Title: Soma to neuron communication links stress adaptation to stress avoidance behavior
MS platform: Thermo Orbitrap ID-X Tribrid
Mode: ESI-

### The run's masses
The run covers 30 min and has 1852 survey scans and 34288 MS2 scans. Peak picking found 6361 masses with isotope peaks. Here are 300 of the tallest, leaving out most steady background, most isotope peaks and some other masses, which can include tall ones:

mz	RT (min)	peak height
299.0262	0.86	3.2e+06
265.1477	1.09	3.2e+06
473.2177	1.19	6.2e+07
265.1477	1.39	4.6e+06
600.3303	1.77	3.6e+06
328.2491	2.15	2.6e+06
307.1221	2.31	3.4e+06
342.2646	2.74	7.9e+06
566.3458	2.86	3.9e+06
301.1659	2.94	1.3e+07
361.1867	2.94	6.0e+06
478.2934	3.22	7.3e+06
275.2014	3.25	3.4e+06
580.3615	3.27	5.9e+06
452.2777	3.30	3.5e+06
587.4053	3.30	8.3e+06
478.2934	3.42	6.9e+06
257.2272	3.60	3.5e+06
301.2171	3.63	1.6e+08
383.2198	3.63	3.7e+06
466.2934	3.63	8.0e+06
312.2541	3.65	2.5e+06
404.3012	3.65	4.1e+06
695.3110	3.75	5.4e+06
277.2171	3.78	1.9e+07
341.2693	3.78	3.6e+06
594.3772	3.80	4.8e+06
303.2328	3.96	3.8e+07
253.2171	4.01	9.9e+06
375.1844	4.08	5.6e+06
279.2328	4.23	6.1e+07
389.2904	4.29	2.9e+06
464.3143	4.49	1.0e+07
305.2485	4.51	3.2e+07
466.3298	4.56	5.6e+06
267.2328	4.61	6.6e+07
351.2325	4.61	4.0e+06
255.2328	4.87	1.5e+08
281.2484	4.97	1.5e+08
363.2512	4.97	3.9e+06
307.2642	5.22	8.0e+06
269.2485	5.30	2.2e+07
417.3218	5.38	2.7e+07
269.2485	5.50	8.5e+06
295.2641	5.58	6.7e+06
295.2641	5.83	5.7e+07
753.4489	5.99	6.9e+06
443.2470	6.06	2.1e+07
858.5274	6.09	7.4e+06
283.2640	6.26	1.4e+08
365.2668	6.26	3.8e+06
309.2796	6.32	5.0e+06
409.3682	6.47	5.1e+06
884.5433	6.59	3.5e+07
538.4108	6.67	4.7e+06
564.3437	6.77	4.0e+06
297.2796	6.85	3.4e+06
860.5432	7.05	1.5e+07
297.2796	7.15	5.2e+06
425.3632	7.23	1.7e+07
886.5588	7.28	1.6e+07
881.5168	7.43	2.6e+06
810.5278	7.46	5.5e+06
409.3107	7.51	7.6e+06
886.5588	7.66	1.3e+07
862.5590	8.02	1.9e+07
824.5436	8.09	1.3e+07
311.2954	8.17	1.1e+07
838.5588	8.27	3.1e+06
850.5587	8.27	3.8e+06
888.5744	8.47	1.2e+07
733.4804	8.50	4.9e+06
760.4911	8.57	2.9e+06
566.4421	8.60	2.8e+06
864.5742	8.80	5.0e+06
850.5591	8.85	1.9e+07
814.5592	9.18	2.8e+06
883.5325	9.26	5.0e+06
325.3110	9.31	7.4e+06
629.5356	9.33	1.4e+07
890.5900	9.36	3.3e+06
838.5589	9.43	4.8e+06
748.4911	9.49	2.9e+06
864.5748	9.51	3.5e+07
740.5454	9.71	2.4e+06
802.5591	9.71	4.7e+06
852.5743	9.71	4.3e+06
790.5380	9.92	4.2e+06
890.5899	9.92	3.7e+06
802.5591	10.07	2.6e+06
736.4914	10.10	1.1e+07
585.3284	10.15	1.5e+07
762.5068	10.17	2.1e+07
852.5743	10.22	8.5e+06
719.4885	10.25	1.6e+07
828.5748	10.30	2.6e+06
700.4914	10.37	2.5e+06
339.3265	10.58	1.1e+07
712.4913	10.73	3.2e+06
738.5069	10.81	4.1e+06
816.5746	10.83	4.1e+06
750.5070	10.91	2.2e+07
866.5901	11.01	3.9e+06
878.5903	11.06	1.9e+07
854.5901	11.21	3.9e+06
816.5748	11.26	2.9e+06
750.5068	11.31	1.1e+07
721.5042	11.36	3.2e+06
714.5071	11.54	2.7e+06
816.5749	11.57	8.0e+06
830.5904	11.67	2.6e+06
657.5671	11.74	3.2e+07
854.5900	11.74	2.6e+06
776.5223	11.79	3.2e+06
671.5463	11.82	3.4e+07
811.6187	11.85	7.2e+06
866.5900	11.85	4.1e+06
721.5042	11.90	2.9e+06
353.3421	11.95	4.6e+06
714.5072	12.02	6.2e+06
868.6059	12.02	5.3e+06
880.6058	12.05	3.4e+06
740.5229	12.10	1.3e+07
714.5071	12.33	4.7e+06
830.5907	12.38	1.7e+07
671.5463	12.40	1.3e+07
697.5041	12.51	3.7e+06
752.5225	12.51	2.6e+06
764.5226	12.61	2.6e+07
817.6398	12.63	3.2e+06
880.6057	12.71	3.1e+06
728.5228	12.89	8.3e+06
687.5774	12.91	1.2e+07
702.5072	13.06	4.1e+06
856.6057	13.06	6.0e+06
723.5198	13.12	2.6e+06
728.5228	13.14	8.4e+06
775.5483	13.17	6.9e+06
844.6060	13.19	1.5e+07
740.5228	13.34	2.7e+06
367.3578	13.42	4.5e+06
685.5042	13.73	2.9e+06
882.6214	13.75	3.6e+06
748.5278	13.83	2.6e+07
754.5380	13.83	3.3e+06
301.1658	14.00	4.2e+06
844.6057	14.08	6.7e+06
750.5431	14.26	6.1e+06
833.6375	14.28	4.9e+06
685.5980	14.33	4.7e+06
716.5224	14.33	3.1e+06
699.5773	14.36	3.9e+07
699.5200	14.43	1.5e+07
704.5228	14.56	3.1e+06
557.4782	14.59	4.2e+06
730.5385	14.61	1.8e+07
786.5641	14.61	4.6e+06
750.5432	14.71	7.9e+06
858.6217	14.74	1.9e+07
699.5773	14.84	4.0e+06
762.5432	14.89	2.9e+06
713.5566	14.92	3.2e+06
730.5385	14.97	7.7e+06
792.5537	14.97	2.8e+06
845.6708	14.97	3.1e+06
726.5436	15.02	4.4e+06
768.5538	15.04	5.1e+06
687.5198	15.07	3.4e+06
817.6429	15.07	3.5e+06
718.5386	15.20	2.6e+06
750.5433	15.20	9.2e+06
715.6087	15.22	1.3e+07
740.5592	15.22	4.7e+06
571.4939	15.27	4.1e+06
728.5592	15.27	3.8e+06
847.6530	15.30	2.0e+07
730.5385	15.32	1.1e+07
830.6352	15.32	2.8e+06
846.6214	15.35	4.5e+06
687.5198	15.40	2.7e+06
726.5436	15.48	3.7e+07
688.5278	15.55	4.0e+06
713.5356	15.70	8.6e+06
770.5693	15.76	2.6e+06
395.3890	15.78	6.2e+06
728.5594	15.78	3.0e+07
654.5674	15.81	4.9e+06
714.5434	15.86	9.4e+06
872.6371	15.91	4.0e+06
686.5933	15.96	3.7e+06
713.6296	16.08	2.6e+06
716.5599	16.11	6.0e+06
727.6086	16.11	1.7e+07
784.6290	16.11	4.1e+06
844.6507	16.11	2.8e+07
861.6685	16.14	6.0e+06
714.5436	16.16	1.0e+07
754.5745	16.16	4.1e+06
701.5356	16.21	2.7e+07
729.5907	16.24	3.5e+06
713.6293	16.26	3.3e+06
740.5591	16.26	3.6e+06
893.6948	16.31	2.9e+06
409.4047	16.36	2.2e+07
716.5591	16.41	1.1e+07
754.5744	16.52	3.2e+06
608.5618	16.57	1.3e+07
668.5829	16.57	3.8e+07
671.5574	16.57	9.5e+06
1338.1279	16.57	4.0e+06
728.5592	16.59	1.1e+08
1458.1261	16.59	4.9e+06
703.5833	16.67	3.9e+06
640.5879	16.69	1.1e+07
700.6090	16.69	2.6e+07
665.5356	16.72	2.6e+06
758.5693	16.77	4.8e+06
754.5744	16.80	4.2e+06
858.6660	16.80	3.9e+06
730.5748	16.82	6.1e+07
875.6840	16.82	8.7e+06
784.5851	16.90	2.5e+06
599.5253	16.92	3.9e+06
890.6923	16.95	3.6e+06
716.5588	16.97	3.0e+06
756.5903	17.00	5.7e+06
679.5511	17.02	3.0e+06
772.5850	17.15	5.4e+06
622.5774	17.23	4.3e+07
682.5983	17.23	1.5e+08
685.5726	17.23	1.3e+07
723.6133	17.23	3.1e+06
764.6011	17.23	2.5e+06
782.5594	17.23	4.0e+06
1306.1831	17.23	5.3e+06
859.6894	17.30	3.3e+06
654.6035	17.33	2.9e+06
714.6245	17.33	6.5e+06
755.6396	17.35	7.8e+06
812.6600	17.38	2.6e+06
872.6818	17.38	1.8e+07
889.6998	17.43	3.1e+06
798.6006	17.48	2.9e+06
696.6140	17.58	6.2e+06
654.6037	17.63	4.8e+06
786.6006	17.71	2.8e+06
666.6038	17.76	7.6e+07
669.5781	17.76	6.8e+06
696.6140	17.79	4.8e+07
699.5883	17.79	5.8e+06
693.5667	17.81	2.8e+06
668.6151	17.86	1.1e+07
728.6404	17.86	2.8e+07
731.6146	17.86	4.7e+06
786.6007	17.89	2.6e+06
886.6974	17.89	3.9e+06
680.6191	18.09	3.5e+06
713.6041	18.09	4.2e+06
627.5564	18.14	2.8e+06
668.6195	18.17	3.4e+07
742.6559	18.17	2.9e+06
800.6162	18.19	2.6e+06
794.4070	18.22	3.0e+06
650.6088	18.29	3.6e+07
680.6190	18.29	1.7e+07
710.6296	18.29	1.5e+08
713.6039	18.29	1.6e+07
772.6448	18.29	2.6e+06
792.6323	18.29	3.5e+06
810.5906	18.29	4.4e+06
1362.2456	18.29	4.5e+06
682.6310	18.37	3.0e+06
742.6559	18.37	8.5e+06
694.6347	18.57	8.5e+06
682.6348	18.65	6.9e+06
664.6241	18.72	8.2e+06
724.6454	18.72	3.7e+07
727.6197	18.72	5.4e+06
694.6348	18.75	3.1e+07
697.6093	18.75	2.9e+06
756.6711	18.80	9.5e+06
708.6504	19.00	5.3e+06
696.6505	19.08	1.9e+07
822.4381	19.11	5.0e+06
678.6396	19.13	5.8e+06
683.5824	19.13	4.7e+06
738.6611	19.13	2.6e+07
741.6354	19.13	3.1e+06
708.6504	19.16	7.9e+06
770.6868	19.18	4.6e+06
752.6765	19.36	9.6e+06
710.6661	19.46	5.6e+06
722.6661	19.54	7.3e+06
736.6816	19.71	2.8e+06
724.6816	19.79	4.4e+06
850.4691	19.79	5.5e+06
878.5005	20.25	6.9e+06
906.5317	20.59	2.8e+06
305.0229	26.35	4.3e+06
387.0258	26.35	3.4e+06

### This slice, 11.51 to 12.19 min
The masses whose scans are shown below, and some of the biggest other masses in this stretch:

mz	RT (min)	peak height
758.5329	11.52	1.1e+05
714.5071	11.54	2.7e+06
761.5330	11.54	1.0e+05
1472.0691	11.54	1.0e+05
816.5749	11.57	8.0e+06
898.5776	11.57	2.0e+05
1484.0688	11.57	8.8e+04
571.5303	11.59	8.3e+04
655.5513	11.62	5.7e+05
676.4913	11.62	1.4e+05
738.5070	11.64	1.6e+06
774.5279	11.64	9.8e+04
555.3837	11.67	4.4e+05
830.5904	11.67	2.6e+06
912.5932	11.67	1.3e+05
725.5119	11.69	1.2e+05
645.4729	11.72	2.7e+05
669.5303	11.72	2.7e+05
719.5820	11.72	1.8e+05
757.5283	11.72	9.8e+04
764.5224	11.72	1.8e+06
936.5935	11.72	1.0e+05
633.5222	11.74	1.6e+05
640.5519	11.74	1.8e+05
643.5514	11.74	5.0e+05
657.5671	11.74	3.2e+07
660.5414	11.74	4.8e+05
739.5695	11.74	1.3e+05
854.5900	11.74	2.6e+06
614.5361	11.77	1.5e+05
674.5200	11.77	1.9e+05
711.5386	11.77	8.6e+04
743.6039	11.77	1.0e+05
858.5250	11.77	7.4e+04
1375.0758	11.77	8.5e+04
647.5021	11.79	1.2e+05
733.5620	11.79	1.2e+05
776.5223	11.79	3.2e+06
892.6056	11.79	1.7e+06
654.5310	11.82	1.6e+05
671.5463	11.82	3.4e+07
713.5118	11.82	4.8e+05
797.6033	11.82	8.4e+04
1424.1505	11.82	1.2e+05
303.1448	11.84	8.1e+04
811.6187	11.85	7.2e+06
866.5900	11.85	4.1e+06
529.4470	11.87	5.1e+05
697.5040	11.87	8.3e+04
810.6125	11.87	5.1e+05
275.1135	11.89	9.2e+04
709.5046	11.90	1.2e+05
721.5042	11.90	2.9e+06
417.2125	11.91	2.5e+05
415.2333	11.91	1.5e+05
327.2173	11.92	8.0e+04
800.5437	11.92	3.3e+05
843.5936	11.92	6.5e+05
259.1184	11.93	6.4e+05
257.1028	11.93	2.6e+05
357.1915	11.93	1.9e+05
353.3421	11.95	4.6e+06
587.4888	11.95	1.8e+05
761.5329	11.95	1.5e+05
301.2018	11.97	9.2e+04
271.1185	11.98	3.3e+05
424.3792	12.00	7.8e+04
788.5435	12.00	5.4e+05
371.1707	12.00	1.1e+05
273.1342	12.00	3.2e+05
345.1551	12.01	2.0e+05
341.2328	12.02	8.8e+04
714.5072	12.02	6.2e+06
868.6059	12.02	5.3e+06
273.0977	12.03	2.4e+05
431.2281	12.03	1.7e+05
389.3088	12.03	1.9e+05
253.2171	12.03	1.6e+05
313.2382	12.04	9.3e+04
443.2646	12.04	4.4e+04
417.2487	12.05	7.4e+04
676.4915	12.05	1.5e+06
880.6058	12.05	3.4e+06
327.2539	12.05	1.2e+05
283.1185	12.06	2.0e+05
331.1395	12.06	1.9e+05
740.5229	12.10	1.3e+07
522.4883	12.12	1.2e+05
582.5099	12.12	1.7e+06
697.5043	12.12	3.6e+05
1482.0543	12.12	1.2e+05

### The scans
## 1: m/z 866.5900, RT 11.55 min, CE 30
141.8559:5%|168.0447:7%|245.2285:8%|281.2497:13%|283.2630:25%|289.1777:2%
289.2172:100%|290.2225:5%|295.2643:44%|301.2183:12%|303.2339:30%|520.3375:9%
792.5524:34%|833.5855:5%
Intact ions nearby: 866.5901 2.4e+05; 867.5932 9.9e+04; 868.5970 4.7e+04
PC 19:1_19:4, C46H82NO8P, [M+CH3COO]-; phosphatidylcholine by its class-specific fragments.
Peak assignments: 168.0447 C11H6NO- | 289.2172 C19H29O2- | 295.2643 C19H35O2- | 792.5524 C45H79NO8P-

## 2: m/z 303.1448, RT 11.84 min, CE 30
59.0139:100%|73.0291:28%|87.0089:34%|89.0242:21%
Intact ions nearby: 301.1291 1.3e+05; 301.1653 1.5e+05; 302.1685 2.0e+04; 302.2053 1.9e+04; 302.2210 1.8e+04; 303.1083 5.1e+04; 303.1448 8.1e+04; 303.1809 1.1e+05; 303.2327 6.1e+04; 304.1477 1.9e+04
Tentative composition C14H23O7-. The spectrum may be mixed.
Peak assignments: 59.0139 C2H3O2- | 73.0291 C3H5O2- | 87.0089 C3H3O3- | 89.0242 C3H5O3-

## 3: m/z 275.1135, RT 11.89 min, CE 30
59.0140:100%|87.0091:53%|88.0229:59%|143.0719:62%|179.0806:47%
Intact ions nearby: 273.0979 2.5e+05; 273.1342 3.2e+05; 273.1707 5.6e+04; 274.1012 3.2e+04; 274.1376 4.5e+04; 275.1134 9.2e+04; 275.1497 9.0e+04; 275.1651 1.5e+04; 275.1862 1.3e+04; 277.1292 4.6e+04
Tentative composition C12H19O7-. The spectrum may be mixed.
Peak assignments: 59.0140 C2H3O2- | 87.0091 C3H3O3- | 143.0719 C7H11O3-

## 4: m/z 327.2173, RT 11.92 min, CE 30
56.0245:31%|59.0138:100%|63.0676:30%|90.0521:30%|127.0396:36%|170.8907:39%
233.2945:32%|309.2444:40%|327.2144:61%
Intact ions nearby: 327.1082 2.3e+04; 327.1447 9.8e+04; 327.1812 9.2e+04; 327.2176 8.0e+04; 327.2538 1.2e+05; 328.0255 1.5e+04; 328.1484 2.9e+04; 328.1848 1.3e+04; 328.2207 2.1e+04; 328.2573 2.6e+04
Tentative composition C18H31O5-. This scan alone may not settle the call. The spectrum may be mixed.

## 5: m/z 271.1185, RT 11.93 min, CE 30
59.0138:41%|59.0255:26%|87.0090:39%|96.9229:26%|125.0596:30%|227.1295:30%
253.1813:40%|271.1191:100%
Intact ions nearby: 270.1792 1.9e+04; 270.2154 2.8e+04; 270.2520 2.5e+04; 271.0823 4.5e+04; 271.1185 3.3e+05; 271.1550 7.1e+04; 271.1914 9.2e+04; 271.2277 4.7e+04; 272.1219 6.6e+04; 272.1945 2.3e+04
Tentative composition C13H19O6-. This scan alone may not settle the call.

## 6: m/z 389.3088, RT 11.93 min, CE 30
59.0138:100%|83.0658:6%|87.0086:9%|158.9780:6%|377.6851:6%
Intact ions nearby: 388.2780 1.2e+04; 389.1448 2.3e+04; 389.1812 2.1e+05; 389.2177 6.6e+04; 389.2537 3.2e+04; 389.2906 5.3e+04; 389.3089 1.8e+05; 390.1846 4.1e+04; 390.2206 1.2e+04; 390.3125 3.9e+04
Formula candidates: C22H45O3S-, score 0.41. The spectrum may be mixed.

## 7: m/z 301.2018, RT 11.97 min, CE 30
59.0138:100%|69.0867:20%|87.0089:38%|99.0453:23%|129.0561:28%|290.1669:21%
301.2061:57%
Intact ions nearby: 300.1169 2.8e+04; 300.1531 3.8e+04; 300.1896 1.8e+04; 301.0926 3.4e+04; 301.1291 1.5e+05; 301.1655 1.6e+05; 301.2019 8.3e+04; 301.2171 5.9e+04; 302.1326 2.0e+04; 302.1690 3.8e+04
Formula candidates: C16H29O5-, score 0.89. If C16H29O5-: assigned ions: 129.0561 C6H9O3-, 99.0453 C5H7O2-, 87.0089 C3H3O3-, 59.0138 C2H3O2-. The spectrum may be mixed.

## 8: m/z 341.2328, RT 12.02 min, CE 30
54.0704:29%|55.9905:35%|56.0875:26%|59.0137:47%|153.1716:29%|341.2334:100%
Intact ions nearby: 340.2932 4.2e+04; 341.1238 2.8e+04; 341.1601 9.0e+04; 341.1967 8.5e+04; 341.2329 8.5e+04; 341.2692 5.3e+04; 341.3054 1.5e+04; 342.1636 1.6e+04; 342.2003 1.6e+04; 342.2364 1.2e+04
Tentative composition C19H33O5-. The spectrum may be mixed.

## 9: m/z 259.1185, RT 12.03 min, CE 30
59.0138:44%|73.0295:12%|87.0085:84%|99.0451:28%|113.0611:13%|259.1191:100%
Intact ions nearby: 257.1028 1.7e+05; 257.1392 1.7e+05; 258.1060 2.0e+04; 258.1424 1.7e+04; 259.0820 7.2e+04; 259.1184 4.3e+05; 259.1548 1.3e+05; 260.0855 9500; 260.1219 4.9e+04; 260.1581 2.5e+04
Composition C12H19O6-; not identified further.
Peak assignments: 59.0138 C2H3O2- | 73.0295 C3H5O2- | 87.0085 C3H3O3- | 99.0451 C5H7O2- | 113.0611 C6H9O2- | 259.1191 C12H19O6- precursor

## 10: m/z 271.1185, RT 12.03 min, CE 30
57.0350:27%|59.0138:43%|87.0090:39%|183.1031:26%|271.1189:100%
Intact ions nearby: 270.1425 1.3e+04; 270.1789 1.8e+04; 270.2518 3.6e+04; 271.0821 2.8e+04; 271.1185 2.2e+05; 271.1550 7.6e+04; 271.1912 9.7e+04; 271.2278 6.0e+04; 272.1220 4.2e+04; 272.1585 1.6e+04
Composition C13H19O6-; not identified further.
Peak assignments: 57.0350 C3H5O- | 59.0138 C2H3O2- | 87.0090 C3H3O3- | 183.1031 C10H15O3- | 271.1189 C13H19O6- precursor

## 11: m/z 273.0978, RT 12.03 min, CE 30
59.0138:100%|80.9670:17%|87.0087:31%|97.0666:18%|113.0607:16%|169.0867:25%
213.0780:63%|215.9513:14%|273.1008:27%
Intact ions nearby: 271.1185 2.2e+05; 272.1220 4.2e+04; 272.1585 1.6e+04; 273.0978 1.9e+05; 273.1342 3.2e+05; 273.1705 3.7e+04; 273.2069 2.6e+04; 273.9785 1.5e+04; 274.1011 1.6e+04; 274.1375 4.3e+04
Composition C12H17O7-; not identified further.
Peak assignments: 59.0138 C2H3O2- | 87.0087 C3H3O3- | 97.0666 C6H9O- | 113.0607 C6H9O2- | 169.0867 C9H13O3- | 273.1008 C12H17O7- precursor

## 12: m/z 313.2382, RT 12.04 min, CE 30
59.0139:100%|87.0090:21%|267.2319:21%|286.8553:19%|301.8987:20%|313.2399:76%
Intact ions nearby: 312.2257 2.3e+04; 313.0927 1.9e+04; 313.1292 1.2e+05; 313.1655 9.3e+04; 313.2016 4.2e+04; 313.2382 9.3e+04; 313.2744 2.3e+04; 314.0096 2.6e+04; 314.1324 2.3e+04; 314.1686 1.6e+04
Composition C18H33O4-; not identified further.
Peak assignments: 59.0139 C2H3O2- | 87.0090 C3H3O3- | 267.2319 C17H31O2- | 313.2399 C18H33O4- precursor

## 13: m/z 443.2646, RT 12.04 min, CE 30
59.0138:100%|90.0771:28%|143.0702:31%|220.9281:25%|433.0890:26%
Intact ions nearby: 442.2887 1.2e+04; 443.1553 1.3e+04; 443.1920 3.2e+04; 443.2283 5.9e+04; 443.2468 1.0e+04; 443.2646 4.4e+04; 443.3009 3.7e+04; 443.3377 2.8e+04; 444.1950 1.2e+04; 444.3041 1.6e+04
Tentative composition C23H39O8-. The spectrum may be mixed.

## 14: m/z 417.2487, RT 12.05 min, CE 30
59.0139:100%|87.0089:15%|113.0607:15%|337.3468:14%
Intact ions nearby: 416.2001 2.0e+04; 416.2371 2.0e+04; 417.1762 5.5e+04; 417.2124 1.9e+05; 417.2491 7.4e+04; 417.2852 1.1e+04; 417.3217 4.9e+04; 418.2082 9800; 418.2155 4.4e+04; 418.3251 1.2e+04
Composition C21H37O8-; not identified further.
Peak assignments: 59.0139 C2H3O2- | 87.0089 C3H3O3- | 113.0607 C6H9O2-

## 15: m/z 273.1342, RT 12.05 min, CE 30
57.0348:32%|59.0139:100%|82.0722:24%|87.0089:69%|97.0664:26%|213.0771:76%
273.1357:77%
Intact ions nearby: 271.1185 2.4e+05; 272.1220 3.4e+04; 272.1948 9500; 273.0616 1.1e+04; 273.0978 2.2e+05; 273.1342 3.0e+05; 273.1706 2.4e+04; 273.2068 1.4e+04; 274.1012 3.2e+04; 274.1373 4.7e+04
Composition C13H21O6-; not identified further.
Peak assignments: 57.0348 C3H5O- | 59.0139 C2H3O2- | 87.0089 C3H3O3- | 97.0664 C6H9O- | 213.0771 C10H13O5- | 273.1357 C13H21O6- precursor

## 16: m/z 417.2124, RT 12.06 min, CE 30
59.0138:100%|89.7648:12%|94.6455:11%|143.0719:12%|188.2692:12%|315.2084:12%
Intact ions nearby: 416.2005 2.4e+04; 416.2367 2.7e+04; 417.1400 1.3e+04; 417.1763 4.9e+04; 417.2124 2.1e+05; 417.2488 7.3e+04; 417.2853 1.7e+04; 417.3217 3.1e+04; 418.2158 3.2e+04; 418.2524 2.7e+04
Tentative composition C20H33O9-.
Peak assignments: 59.0138 C2H3O2- | 143.0719 C7H11O3-

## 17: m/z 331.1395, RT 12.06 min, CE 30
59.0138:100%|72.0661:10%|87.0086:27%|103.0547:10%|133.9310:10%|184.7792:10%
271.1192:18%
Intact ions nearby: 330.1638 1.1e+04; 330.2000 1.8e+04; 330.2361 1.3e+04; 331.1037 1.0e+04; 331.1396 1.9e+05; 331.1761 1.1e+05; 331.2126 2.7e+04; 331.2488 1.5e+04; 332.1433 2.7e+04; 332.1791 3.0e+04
Composition C15H23O8-; not identified further.
Peak assignments: 59.0138 C2H3O2- | 87.0086 C3H3O3- | 103.0547 C8H7- | 271.1192 C13H19O6-

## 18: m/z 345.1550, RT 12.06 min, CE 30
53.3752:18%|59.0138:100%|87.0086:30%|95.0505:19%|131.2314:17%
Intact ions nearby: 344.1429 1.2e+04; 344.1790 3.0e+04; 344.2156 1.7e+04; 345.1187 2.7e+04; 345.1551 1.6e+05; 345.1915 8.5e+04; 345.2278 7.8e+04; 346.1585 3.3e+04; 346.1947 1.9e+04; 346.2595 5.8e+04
Tentative composition C16H25O8-. The spectrum may be mixed.
Peak assignments: 59.0138 C2H3O2- | 87.0086 C3H3O3- | 95.0505 C6H7O-

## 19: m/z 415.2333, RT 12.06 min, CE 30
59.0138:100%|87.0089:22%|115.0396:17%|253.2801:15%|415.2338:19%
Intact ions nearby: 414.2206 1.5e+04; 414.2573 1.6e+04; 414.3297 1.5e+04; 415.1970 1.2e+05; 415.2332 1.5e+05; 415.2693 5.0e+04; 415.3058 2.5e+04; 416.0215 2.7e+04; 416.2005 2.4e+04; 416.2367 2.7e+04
Composition C21H35O8-; not identified further.
Peak assignments: 59.0138 C2H3O2- | 87.0089 C3H3O3- | 115.0396 C5H7O3- | 415.2338 C21H35O8- precursor

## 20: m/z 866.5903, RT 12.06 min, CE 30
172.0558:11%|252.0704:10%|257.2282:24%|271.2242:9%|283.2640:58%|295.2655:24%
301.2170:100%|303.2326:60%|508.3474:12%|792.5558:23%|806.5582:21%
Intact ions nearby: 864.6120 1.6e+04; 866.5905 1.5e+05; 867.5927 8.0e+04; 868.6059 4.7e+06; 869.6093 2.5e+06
Fragments are those of a phosphatidylcholine. Mass fits PC 18:0_20:5, C46H82NO8P, as [M+CH3COO]-.
Peak assignments: 257.2282 C19H29- | 283.2640 C18H35O2- | 301.2170 C20H29O2- | 303.2326 C20H31O2- | 792.5558 C45H79NO8P-

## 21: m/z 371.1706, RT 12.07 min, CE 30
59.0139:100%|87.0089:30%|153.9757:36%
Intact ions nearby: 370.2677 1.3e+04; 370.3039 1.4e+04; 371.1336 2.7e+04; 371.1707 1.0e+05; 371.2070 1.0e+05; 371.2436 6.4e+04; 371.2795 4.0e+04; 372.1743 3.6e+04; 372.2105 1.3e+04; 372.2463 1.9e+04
Composition C18H27O8-; not identified further.
Peak assignments: 59.0139 C2H3O2- | 87.0089 C3H3O3-

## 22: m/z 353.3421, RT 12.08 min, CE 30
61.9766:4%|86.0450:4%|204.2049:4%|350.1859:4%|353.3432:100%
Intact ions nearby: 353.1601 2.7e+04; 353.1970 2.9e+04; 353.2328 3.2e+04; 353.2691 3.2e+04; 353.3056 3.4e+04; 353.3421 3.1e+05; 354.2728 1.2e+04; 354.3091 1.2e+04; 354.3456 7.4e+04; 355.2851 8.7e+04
Composition C23H45O2-; not identified further. This scan alone may not settle the call.

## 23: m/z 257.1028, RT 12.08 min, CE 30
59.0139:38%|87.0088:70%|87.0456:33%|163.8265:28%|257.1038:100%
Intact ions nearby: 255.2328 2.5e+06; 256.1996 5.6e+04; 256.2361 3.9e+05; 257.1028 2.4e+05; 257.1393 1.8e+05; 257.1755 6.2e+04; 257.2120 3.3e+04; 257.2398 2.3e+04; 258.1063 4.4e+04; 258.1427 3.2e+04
Composition C12H17O6-; not identified further.
Peak assignments: 59.0139 C2H3O2- | 87.0088 C3H3O3- | 87.0456 C4H7O2- | 257.1038 C12H17O6- precursor

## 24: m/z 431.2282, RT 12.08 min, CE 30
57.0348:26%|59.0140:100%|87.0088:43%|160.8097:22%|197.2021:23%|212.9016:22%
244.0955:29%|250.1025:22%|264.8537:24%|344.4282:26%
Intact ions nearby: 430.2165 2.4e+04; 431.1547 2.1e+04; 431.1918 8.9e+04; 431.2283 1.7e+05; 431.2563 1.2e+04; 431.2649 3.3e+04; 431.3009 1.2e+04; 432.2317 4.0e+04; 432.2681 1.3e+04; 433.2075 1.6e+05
Tentative composition C21H35O9-.
Peak assignments: 57.0348 C3H5O- | 59.0140 C2H3O2- | 87.0088 C3H3O3- | 244.0955 C11H16O6-•

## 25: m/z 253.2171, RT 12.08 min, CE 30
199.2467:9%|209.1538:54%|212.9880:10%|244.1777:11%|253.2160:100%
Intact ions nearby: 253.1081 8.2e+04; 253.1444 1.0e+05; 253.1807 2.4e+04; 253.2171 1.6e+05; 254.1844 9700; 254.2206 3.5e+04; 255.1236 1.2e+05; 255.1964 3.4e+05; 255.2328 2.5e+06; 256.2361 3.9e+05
Composition C16H29O2-; not identified further. Possibly formed in the source.
Peak assignments: 209.1538 C13H21O2- | 253.2160 C16H29O2- precursor

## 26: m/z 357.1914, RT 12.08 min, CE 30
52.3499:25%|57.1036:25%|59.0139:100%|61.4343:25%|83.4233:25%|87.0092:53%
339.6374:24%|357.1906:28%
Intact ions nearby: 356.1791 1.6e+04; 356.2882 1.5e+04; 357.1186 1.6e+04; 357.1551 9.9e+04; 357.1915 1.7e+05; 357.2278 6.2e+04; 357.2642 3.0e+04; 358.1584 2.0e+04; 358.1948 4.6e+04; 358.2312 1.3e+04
Composition C18H29O7-; not identified further. The spectrum may be mixed.
Peak assignments: 59.0139 C2H3O2- | 87.0092 C3H3O3- | 357.1906 C18H29O7- precursor

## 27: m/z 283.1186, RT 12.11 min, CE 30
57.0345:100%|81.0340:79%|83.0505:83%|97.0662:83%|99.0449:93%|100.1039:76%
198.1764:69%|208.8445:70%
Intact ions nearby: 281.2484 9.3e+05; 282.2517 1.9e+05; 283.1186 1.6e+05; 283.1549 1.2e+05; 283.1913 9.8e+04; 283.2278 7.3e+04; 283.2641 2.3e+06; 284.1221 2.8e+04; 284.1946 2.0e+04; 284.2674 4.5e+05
Composition C14H19O6-; not identified further.
Peak assignments: 57.0345 C3H5O- | 81.0340 C5H5O- | 83.0505 C5H7O- | 97.0662 C6H9O- | 99.0449 C5H7O2-
Possible structures for C14H20O6 [M-H]- (probability): Clonostachydiol, CC1CCC(O)C=CC(=O)OC(C)C(O)C=CC(=O)O1 0.18 | 10-epi-colletodiol, CC1CC=CC(=O)OC(C)CC(O)C(O)C=CC(=O)O1 0.04 | not listed 0.78

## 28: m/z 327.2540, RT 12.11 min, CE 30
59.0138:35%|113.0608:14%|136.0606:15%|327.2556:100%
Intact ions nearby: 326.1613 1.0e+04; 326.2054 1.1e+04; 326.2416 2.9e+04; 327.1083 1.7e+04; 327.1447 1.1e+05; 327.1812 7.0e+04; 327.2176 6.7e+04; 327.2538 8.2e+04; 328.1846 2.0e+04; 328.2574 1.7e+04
Composition C19H35O4-; not identified further.
Peak assignments: 59.0138 C2H3O2- | 113.0608 C6H9O2- | 327.2556 C19H35O4- precursor

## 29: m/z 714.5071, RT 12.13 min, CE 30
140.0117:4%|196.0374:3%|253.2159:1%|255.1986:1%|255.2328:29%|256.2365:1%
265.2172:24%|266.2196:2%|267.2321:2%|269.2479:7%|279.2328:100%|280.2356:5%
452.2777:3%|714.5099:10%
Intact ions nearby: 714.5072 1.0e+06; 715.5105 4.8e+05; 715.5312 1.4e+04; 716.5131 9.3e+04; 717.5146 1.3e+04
Fragments are those of a phosphatidylethanolamine. Mass fits PE 16:0_18:2, C39H74NO8P, as [M-H]-. Chain lengths come from the fragments; sn-positions and double-bond positions are open.
Peak assignments: 140.0117 C2H7NO4P- | 255.2328 C16H31O2- | 265.2172 C17H29O2- | 269.2479 C17H33O2- | 279.2328 C18H31O2- | 714.5099 C39H73NO8P- precursor

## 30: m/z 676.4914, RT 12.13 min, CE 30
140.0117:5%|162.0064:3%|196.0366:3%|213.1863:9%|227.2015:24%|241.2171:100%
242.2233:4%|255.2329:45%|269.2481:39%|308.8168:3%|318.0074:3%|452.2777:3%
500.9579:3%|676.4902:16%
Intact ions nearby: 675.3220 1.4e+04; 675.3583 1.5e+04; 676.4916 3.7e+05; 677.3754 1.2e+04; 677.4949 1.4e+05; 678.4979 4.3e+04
phosphatidylethanolamine; PE 31:0; C36H72NO8P; [M-H]-.
Peak assignments: 140.0117 C2H7NO4P- | 213.1863 C13H25O2- | 227.2015 C14H27O2- | 241.2171 C15H29O2- | 255.2329 C16H31O2- | 269.2481 C17H33O2- | 676.4902 C36H71NO8P- precursor

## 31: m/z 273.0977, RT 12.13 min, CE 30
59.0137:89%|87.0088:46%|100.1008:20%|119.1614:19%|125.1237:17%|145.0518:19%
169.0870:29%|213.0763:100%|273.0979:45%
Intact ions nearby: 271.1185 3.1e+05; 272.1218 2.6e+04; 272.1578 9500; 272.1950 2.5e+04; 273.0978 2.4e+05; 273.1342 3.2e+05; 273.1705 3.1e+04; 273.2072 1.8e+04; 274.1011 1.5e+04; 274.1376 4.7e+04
Composition C12H17O7-; not identified further.
Peak assignments: 59.0137 C2H3O2- | 87.0088 C3H3O3- | 169.0870 C9H13O3- | 213.0763 C10H13O5- | 273.0979 C12H17O7- precursor

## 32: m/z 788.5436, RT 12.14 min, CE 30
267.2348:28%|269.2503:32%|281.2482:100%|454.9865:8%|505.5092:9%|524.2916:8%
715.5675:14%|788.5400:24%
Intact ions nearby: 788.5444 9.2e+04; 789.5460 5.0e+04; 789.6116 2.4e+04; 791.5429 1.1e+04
Tentative composition C42H79NO10P-.
Peak assignments: 281.2482 C18H33O2- | 788.5400 C42H79NO10P- precursor

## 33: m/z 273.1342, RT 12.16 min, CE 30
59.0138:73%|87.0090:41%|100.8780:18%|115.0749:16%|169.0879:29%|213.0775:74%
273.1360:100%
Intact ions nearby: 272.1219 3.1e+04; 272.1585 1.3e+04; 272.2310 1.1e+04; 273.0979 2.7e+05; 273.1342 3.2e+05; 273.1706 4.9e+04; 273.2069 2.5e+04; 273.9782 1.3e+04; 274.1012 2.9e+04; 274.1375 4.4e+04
No confident match or formula. The spectrum may be mixed.

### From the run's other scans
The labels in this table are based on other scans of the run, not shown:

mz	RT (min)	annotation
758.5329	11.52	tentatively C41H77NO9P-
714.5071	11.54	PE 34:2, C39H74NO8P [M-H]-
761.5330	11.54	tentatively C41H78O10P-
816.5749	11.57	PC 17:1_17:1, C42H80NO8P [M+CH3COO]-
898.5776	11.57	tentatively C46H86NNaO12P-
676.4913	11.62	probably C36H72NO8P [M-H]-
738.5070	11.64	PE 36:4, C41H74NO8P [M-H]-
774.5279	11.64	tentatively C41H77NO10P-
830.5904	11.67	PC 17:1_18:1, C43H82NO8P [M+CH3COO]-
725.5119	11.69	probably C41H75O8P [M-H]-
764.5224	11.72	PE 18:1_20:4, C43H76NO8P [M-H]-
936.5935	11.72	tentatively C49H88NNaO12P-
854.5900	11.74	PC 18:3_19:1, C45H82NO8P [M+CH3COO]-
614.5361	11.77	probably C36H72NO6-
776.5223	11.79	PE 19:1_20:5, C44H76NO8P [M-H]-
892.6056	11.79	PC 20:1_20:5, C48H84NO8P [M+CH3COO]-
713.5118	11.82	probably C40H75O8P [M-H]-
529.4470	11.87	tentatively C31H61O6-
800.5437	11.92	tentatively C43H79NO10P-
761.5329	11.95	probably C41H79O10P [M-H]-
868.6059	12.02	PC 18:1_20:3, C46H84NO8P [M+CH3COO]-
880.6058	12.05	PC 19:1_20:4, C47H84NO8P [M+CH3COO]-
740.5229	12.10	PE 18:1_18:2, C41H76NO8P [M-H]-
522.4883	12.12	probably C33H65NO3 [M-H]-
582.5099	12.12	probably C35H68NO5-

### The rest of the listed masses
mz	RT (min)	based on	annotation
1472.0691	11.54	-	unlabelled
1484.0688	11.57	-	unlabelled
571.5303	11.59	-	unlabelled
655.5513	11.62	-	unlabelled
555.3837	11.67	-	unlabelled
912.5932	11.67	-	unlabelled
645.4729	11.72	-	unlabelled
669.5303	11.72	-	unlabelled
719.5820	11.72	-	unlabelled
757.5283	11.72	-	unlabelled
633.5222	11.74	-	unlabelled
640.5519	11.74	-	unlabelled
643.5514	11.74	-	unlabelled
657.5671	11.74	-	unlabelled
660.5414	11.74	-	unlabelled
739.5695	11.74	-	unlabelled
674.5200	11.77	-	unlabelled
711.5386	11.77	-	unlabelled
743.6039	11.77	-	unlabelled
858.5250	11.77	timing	probably [M-H+CH3COONa]- of the molecule that gives 776.5223 (PE 19:1_20:5)
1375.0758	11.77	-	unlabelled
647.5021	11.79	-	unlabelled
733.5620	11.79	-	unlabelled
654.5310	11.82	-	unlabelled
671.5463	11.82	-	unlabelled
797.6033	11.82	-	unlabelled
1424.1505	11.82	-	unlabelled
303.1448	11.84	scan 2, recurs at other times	tentatively C14H23O7- (the spectrum may be mixed) (perhaps background, or a peak's tail)
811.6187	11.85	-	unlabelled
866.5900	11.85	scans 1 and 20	PC 19:1_19:4, C46H82NO8P [M+CH3COO]-
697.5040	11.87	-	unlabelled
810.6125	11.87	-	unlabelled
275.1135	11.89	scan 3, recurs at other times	tentatively C12H19O7- (the spectrum may be mixed) (perhaps background, or a peak's tail)
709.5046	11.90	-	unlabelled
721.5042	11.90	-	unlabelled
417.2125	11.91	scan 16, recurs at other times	tentatively C20H33O9- (perhaps background, or a peak's tail)
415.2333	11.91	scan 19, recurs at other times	C21H35O8- (perhaps background, or a peak's tail)
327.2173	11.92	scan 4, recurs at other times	tentatively C18H31O5- (the spectrum may be mixed) (perhaps background, or a peak's tail)
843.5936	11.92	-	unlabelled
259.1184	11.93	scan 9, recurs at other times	C12H19O6- (perhaps background, or a peak's tail)
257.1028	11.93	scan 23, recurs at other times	C12H17O6- (perhaps background, or a peak's tail)
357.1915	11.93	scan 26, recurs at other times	C18H29O7- (the spectrum may be mixed) (perhaps background, or a peak's tail)
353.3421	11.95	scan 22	probably C23H45O2-
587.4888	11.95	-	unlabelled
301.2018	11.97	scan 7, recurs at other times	unlabelled (perhaps background, or a peak's tail)
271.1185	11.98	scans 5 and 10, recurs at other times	tentatively C13H19O6- (perhaps background, or a peak's tail)
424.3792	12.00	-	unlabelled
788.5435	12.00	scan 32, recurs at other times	tentatively C42H79NO10P- (perhaps background, or a peak's tail)
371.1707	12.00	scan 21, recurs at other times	C18H27O8- (perhaps background, or a peak's tail)
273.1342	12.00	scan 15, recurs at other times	C13H21O6- (perhaps background, or a peak's tail)
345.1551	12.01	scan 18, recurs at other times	tentatively C16H25O8- (the spectrum may be mixed) (perhaps background, or a peak's tail)
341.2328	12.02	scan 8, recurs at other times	tentatively C19H33O5- (the spectrum may be mixed) (perhaps background, or a peak's tail)
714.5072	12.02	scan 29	PE 16:0_18:2, C39H74NO8P [M-H]-
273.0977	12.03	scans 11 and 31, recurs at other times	C12H17O7- (perhaps background, or a peak's tail)
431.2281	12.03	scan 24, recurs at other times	tentatively C21H35O9- (perhaps background, or a peak's tail)
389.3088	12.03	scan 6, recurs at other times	unlabelled (perhaps background, or a peak's tail)
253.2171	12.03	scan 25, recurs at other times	C16H29O2- (perhaps background, or a peak's tail)
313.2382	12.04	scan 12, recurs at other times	C18H33O4- (perhaps background, or a peak's tail)
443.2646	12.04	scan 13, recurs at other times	tentatively C23H39O8- (the spectrum may be mixed) (perhaps background, or a peak's tail)
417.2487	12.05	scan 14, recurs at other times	C21H37O8- (perhaps background, or a peak's tail)
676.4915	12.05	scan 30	PE 31:0, C36H72NO8P [M-H]-
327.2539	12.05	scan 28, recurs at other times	C19H35O4- (perhaps background, or a peak's tail)
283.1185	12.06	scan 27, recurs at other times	C14H19O6- (perhaps background, or a peak's tail)
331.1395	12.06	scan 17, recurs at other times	C15H23O8- (perhaps background, or a peak's tail)
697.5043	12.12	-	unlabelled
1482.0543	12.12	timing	probably [2M-H]- of the molecule that gives 740.5229 (PE 18:1_18:2)

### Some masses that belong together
- At 11.79 min, 2 masses probably come from one molecule, PE 19:1_20:5 (C44H76NO8P): 776.5223 [M-H]- and 858.5250 [M-H+CH3COONa]-.
- At 12.10 min, 2 masses probably come from one molecule, PE 18:1_18:2 (C41H76NO8P): 740.5229 [M-H]- and 1482.0543 [2M-H]-.